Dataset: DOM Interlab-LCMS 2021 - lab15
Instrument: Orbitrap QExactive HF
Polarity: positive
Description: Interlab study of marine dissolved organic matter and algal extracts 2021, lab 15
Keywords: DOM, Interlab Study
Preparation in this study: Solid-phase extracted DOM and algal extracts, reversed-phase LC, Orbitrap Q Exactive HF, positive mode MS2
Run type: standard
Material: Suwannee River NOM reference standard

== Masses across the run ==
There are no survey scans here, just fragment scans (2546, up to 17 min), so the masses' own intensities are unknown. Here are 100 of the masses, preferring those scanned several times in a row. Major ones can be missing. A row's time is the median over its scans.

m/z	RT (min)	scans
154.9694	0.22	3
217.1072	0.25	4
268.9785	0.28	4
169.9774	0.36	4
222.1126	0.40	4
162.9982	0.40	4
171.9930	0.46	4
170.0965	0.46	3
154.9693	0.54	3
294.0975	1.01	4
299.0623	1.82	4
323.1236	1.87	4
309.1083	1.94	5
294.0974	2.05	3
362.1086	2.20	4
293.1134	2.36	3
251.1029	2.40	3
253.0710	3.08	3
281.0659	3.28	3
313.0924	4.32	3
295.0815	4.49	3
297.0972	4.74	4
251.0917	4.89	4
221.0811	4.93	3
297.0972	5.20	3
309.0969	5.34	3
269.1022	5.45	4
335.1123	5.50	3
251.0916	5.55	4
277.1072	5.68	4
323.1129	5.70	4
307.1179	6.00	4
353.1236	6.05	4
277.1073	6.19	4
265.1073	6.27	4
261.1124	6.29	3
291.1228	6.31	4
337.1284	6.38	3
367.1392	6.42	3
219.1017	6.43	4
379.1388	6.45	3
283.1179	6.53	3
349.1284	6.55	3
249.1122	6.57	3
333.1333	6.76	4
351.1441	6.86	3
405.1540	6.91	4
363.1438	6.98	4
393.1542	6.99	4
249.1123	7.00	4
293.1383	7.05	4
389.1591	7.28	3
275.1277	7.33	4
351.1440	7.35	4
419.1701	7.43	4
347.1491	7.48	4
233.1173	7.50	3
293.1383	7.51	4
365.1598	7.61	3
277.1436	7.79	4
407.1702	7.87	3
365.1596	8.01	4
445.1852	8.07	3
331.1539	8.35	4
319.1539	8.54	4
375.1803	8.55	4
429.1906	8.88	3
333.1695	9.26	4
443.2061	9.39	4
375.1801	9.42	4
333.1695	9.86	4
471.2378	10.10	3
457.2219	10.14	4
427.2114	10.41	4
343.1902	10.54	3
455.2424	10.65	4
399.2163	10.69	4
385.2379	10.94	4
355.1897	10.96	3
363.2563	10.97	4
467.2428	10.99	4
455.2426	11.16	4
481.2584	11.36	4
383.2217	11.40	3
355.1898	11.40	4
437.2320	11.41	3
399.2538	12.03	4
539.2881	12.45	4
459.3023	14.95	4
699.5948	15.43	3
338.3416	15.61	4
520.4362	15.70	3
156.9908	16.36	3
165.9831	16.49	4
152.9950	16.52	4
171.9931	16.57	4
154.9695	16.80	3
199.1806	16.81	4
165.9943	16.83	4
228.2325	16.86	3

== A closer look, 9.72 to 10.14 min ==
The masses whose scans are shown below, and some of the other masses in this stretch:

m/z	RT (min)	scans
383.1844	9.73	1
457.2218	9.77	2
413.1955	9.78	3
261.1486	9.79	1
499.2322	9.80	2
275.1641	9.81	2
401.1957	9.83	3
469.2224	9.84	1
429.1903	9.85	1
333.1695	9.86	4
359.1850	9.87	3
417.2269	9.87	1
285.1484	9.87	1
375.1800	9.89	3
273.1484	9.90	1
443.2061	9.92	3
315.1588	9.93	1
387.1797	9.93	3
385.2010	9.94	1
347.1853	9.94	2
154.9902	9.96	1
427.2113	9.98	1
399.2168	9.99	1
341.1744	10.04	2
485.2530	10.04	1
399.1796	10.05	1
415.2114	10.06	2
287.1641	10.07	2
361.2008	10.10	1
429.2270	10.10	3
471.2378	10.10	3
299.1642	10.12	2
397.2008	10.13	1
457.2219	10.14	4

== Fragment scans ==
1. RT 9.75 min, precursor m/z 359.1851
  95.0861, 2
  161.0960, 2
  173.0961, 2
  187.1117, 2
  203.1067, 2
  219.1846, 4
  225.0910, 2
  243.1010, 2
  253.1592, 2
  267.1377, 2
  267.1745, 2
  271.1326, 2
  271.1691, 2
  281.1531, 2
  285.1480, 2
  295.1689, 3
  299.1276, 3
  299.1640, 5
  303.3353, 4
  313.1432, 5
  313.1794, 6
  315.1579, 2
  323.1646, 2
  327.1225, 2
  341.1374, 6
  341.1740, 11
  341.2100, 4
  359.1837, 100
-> Precursor loses 2 H2O to 323.1646. Fragments with one fitting formula: 95.0861 C7H11+.

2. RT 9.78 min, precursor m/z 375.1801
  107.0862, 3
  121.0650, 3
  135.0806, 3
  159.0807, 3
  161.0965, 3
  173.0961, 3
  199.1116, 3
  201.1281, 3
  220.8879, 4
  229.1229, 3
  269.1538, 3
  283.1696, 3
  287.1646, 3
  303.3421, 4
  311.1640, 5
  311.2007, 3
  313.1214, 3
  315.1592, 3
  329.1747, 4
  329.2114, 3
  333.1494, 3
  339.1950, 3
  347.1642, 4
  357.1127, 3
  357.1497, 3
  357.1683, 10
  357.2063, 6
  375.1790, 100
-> Precursor loses C2H4O2 to 315.1592, C6H10O4 to 229.1229. Fragments with one fitting formula: 121.0650 C8H9O+, 107.0862 C8H11+.

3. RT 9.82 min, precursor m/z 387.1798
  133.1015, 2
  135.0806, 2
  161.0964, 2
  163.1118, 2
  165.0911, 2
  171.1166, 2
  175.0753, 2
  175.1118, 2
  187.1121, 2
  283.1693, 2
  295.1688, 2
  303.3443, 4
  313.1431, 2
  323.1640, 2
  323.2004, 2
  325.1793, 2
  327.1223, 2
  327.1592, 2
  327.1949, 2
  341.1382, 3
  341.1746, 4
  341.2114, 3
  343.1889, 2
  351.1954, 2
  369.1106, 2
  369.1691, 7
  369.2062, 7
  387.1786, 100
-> Precursor loses CH2O2 to 341.1746, C2H6O to 341.1382, C2H4O2 to 327.1592, CH2O2 + H2O to 323.1640. Fragments with one fitting formula: 133.1015 C10H13+.

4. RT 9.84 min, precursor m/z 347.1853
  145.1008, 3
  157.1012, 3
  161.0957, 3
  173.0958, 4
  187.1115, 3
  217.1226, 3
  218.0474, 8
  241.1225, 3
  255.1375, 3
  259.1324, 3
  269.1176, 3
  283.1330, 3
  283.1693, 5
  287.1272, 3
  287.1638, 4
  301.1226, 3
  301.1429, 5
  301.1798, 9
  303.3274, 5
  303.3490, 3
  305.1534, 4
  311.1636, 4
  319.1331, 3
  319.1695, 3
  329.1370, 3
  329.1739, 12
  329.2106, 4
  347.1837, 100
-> Precursor loses CH2O2 + H2O to 283.1693.

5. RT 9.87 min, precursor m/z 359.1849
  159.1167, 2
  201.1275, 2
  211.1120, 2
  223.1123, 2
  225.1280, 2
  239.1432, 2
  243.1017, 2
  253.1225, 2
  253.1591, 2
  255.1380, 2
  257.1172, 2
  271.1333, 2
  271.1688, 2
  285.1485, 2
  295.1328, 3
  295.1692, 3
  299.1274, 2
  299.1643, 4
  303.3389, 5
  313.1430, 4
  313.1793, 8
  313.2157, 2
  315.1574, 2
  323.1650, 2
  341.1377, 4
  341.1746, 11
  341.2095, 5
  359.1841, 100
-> Precursor loses 2 H2O to 323.1650, C2H4O2 to 299.1643, CH2O2 + H2O to 295.1692.

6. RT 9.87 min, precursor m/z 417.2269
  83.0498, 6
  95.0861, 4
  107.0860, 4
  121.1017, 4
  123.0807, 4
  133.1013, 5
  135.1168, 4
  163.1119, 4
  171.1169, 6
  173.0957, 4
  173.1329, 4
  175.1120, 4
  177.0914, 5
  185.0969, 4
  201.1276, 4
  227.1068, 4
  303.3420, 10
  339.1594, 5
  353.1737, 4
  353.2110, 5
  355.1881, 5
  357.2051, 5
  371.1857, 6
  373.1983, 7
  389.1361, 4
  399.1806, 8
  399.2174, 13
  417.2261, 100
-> Precursor loses H2O to 399.2174, C2H6O to 371.1857. Fragments with one fitting formula: 173.1329 C13H17+, 171.1169 C13H15+, 135.1168 C10H15+, 133.1013 C10H13+, 123.0807 C8H11O+, 121.1017 C9H13+, 107.0860 C8H11+, 95.0861 C7H11+, 83.0498 C5H7O+.

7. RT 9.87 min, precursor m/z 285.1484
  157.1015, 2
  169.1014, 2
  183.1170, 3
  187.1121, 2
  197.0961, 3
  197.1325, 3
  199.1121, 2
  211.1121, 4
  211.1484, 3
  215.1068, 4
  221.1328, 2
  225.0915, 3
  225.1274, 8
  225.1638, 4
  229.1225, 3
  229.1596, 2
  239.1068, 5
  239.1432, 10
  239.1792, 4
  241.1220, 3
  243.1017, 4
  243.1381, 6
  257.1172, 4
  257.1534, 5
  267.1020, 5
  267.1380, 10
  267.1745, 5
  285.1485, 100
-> The ion is C18H21O3+. (p = 1.00).
Peak formulas, by exact mass:
285.1485 C18H21O3+ (precursor)
243.1381 C16H19O2+ (C2H2O lost)
243.1017 C15H15O3+ (C3H6 lost)
239.1432 C17H19O+ (CH2O2 lost)
239.1068 C16H15O2+ (C2H6O lost)
229.1596 C16H21O+ (C2O2 lost)
229.1225 C15H17O2+ (C3H4O lost)
225.1274 C16H17O+ (C2H4O2 lost)
225.0915 C15H13O2+ (C3H8O lost)
221.1328 C17H17+ (CH2O2 + H2O lost)
215.1068 C14H15O2+ (C4H6O lost)
211.1484 C16H19+ (C2H2O3 lost)
211.1121 C15H15O+ (C3H6O2 lost)
199.1121 C14H15O+ (C4H6O2 lost)
197.1325 C15H17+ (C3H4O3 lost)
197.0961 C14H13O+ (C4H8O2 lost)
187.1121 C13H15O+ (C5H6O2 lost)
183.1170 C14H15+
169.1014 C13H13+
157.1015 C12H13+

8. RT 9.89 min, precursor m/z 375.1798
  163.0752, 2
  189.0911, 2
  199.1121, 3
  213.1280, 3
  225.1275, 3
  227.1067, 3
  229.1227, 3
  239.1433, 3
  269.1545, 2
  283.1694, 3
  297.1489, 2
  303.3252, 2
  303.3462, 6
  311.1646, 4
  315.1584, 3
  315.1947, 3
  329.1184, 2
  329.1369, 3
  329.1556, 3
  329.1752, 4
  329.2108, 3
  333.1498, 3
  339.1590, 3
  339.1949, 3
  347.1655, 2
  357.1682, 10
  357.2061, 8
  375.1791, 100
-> Precursor loses 2 H2O to 339.1590, CH2O2 to 329.1752, CH2O2 + H2O to 311.1646, C6H10O4 to 229.1227.

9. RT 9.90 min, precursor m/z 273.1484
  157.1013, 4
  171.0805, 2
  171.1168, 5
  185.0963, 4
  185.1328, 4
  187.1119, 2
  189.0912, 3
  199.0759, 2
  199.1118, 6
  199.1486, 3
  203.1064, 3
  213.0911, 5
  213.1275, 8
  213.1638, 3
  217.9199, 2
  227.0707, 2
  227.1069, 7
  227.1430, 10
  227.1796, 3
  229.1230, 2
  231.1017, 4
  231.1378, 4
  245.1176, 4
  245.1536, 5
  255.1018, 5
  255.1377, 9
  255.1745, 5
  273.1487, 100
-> The ion is C17H21O3+. (p = 0.99).
Peak formulas, by exact mass:
273.1487 C17H21O3+ (precursor)
245.1176 C15H17O3+ (C2H4 lost)
231.1017 C14H15O3+ (C3H6 lost)
229.1230 C15H17O2+ (C2H4O lost)
227.1069 C15H15O2+ (C2H6O lost)
213.1275 C15H17O+ (C2H4O2 lost)
213.0911 C14H13O2+ (C3H8O lost)
199.1486 C15H19+ (C2H2O3 lost)
199.1118 C14H15O+ (C3H6O2 lost)
199.0759 C13H11O2+ (C4H10O lost)
189.0912 C12H13O2+ (C5H8O lost)
187.1119 C13H15O+ (C4H6O2 lost)
185.1328 C14H17+ (C3H4O3 lost)
185.0963 C13H13O+ (C4H8O2 lost)
171.1168 C13H15+
171.0805 C12H11O+
157.1013 C12H13+

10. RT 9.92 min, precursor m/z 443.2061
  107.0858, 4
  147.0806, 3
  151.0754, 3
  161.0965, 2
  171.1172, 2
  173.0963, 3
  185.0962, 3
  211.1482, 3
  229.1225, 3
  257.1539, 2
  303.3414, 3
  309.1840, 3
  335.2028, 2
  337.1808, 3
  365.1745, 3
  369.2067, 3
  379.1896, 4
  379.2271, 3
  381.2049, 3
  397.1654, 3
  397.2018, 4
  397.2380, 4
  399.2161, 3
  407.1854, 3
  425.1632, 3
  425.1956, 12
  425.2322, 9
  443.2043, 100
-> Precursor loses CH2O2 to 397.2018, C2H6O to 397.1654, C2H2O3 to 369.2067. Fragments with one fitting formula: 171.1172 C13H15+, 107.0858 C8H11+.

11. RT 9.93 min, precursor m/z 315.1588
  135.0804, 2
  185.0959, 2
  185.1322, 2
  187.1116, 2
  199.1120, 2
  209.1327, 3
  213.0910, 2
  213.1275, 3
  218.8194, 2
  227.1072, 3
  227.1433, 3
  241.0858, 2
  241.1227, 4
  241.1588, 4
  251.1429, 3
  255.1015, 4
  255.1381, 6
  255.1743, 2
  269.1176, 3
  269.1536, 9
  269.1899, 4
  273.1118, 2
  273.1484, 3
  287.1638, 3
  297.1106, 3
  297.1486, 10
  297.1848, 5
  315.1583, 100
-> Precursor loses H2O to 297.1486, CH2O2 to 269.1536, C2H4O2 to 255.1381, C2H2O3 to 241.1588.

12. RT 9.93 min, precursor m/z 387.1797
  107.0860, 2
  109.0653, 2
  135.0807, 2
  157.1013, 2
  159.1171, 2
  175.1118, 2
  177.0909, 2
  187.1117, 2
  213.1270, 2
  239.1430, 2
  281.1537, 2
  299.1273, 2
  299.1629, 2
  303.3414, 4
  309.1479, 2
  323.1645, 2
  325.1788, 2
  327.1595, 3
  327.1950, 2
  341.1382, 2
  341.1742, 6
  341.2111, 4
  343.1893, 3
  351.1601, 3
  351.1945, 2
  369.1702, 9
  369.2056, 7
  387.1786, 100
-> Precursor loses H2O to 369.1702, 2 H2O to 351.1601, C2H4O2 to 327.1595, CH2O2 + H2O to 323.1645. Fragments with one fitting formula: 159.1171 C12H15+, 157.1013 C12H13+, 135.0807 C9H11O+, 109.0653 C7H9O+, 107.0860 C8H11+.

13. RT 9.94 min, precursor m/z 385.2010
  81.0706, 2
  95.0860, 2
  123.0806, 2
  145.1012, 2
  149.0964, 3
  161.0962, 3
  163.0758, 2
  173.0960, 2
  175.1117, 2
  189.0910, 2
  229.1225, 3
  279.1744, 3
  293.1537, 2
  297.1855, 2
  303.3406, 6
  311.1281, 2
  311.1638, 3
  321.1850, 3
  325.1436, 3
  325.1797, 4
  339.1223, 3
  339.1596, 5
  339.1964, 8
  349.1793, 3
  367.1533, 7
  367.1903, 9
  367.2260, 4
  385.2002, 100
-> Precursor loses CH2O2 to 339.1964, C2H6O to 339.1596. Fragments with one fitting formula: 149.0964 C10H13O+, 145.1012 C11H13+, 123.0806 C8H11O+, 95.0860 C7H11+, 81.0706 C6H9+.

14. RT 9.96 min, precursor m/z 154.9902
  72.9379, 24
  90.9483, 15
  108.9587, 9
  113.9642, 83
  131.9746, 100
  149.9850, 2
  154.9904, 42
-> Reads as inorganic or metal-containing ion. (p = 0.80)

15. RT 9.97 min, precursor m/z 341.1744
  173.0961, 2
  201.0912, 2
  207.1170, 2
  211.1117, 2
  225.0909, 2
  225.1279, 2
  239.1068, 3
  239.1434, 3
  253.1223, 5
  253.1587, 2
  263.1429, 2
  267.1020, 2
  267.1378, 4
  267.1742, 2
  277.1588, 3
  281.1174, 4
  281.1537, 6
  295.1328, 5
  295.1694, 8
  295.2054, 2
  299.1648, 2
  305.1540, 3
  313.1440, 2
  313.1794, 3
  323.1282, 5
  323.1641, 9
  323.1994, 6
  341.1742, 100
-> The ion is C21H25O4+. (p = 0.97).
Peak formulas, by exact mass:
341.1742 C21H25O4+ (precursor)
313.1440 C19H21O4+ (C2H4 lost)
305.1540 C21H21O2+ (2 H2O lost)
299.1648 C19H23O3+ (C2H2O lost)
295.1694 C20H23O2+ (CH2O2 lost)
281.1537 C19H21O2+ (C2H4O2 lost)
281.1174 C18H17O3+ (C3H8O lost)
277.1588 C20H21O+ (CH2O2 + H2O lost)
267.1020 C17H15O3+ (C4H10O lost)
239.1434 C17H19O+
239.1068 C16H15O2+
225.1279 C16H17O+
211.1117 C15H15O+
207.1170 C16H15+
201.0912 C13H13O2+
173.0961 C12H13O+

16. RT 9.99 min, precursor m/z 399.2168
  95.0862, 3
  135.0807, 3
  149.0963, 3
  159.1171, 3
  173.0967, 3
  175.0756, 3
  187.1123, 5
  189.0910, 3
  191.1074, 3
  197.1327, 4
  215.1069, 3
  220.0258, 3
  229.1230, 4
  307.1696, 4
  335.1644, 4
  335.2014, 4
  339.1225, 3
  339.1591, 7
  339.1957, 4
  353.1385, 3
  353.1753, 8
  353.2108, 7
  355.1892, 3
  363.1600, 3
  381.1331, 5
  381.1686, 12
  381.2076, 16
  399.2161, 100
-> The ion is C24H31O5+. (p = 0.98).
Peak formulas, by exact mass:
399.2161 C24H31O5+ (precursor)
381.2076 C24H29O4+ (H2O lost)
353.1753 C22H25O4+ (C2H6O lost)
339.1957 C22H27O3+ (C2H4O2 lost)
335.2014 C23H27O2+ (CH2O2 + H2O lost)
335.1644 C22H23O3+
307.1696 C21H23O2+ (C3H8O3 lost)
229.1230 C15H17O2+
215.1069 C14H15O2+
197.1327 C15H17+
191.1074 C12H15O2+
189.0910 C12H13O2+
187.1123 C13H15O+
175.0756 C11H11O2+
173.0967 C12H13O+
159.1171 C12H15+
149.0963 C10H13O+
135.0807 C9H11O+
95.0862 C7H11+

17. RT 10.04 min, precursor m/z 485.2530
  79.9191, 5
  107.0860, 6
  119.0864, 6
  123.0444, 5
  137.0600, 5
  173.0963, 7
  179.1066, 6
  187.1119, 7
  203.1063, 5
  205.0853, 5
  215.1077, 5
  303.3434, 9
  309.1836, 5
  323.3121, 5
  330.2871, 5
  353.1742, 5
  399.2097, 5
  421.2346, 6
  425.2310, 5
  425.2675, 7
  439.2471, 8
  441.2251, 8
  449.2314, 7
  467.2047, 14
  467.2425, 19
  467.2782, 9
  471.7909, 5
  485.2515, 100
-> Fragments with one fitting formula: 123.0444 C7H7O2+, 119.0864 C9H11+, 107.0860 C8H11+.

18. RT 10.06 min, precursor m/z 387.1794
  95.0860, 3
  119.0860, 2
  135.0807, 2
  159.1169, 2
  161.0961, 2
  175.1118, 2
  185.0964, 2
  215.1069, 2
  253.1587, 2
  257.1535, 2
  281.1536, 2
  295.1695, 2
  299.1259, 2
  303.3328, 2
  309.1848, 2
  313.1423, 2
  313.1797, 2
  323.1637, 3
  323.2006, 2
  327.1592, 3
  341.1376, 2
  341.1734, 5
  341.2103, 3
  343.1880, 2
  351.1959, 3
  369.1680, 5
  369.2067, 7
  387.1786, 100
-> Precursor loses C2H4O2 to 327.1592, CH2O2 + H2O to 323.1637, C2H2O3 to 313.1797. Fragments with one fitting formula: 135.0807 C9H11O+, 119.0860 C9H11+, 95.0860 C7H11+.

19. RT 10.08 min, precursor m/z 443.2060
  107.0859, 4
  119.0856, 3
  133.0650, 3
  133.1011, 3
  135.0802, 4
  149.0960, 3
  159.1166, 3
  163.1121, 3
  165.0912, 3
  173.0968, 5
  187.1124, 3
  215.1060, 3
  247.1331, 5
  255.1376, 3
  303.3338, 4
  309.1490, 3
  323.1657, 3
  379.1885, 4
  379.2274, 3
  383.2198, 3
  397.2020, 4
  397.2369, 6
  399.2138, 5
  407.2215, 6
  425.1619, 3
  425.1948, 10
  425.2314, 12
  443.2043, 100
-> Precursor loses CH2O2 to 397.2020. Fragments with one fitting formula: 119.0856 C9H11+, 107.0859 C8H11+.

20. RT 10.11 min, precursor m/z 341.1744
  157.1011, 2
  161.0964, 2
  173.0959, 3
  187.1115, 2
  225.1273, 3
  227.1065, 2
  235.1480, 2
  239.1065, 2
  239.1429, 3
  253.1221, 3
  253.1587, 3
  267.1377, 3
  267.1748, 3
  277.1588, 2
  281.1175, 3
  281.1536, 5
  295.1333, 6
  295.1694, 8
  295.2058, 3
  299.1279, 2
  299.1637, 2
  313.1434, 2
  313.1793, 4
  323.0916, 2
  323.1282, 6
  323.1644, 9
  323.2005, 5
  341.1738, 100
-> Precursor loses H2O to 323.1644, CH2O2 to 295.1694, C2H6O to 295.1333, C2H4O2 to 281.1536.

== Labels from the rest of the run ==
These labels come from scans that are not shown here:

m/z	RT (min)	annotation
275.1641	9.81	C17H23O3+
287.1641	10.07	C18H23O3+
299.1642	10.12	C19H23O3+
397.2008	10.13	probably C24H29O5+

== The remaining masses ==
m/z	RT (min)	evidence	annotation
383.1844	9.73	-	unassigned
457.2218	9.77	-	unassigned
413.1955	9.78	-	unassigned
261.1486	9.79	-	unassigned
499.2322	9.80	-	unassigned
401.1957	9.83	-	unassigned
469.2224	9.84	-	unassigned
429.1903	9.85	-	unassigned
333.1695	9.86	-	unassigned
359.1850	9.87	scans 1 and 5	unassigned
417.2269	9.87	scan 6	unassigned
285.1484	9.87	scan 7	C18H21O3+
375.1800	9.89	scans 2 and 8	unassigned
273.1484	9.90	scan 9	C17H21O3+
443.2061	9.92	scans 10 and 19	unassigned
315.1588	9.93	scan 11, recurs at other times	unassigned (perhaps background, or a peak's tail)
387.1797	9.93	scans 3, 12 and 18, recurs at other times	unassigned (perhaps background, or a peak's tail)
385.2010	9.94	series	likely an ethoxylated polymer, in a series 44.026 Da apart in neutral mass
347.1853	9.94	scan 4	unassigned
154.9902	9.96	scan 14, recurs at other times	probably an inorganic or metal-containing ion (perhaps background, or a peak's tail)
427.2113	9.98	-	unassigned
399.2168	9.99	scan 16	C24H31O5+
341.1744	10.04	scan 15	C21H25O4+, in a PEG-type series, so probably a contaminant
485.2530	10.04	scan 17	unassigned
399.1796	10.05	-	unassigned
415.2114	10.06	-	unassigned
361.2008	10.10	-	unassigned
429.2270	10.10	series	likely an ethoxylated polymer, in a series 44.026 Da apart in neutral mass
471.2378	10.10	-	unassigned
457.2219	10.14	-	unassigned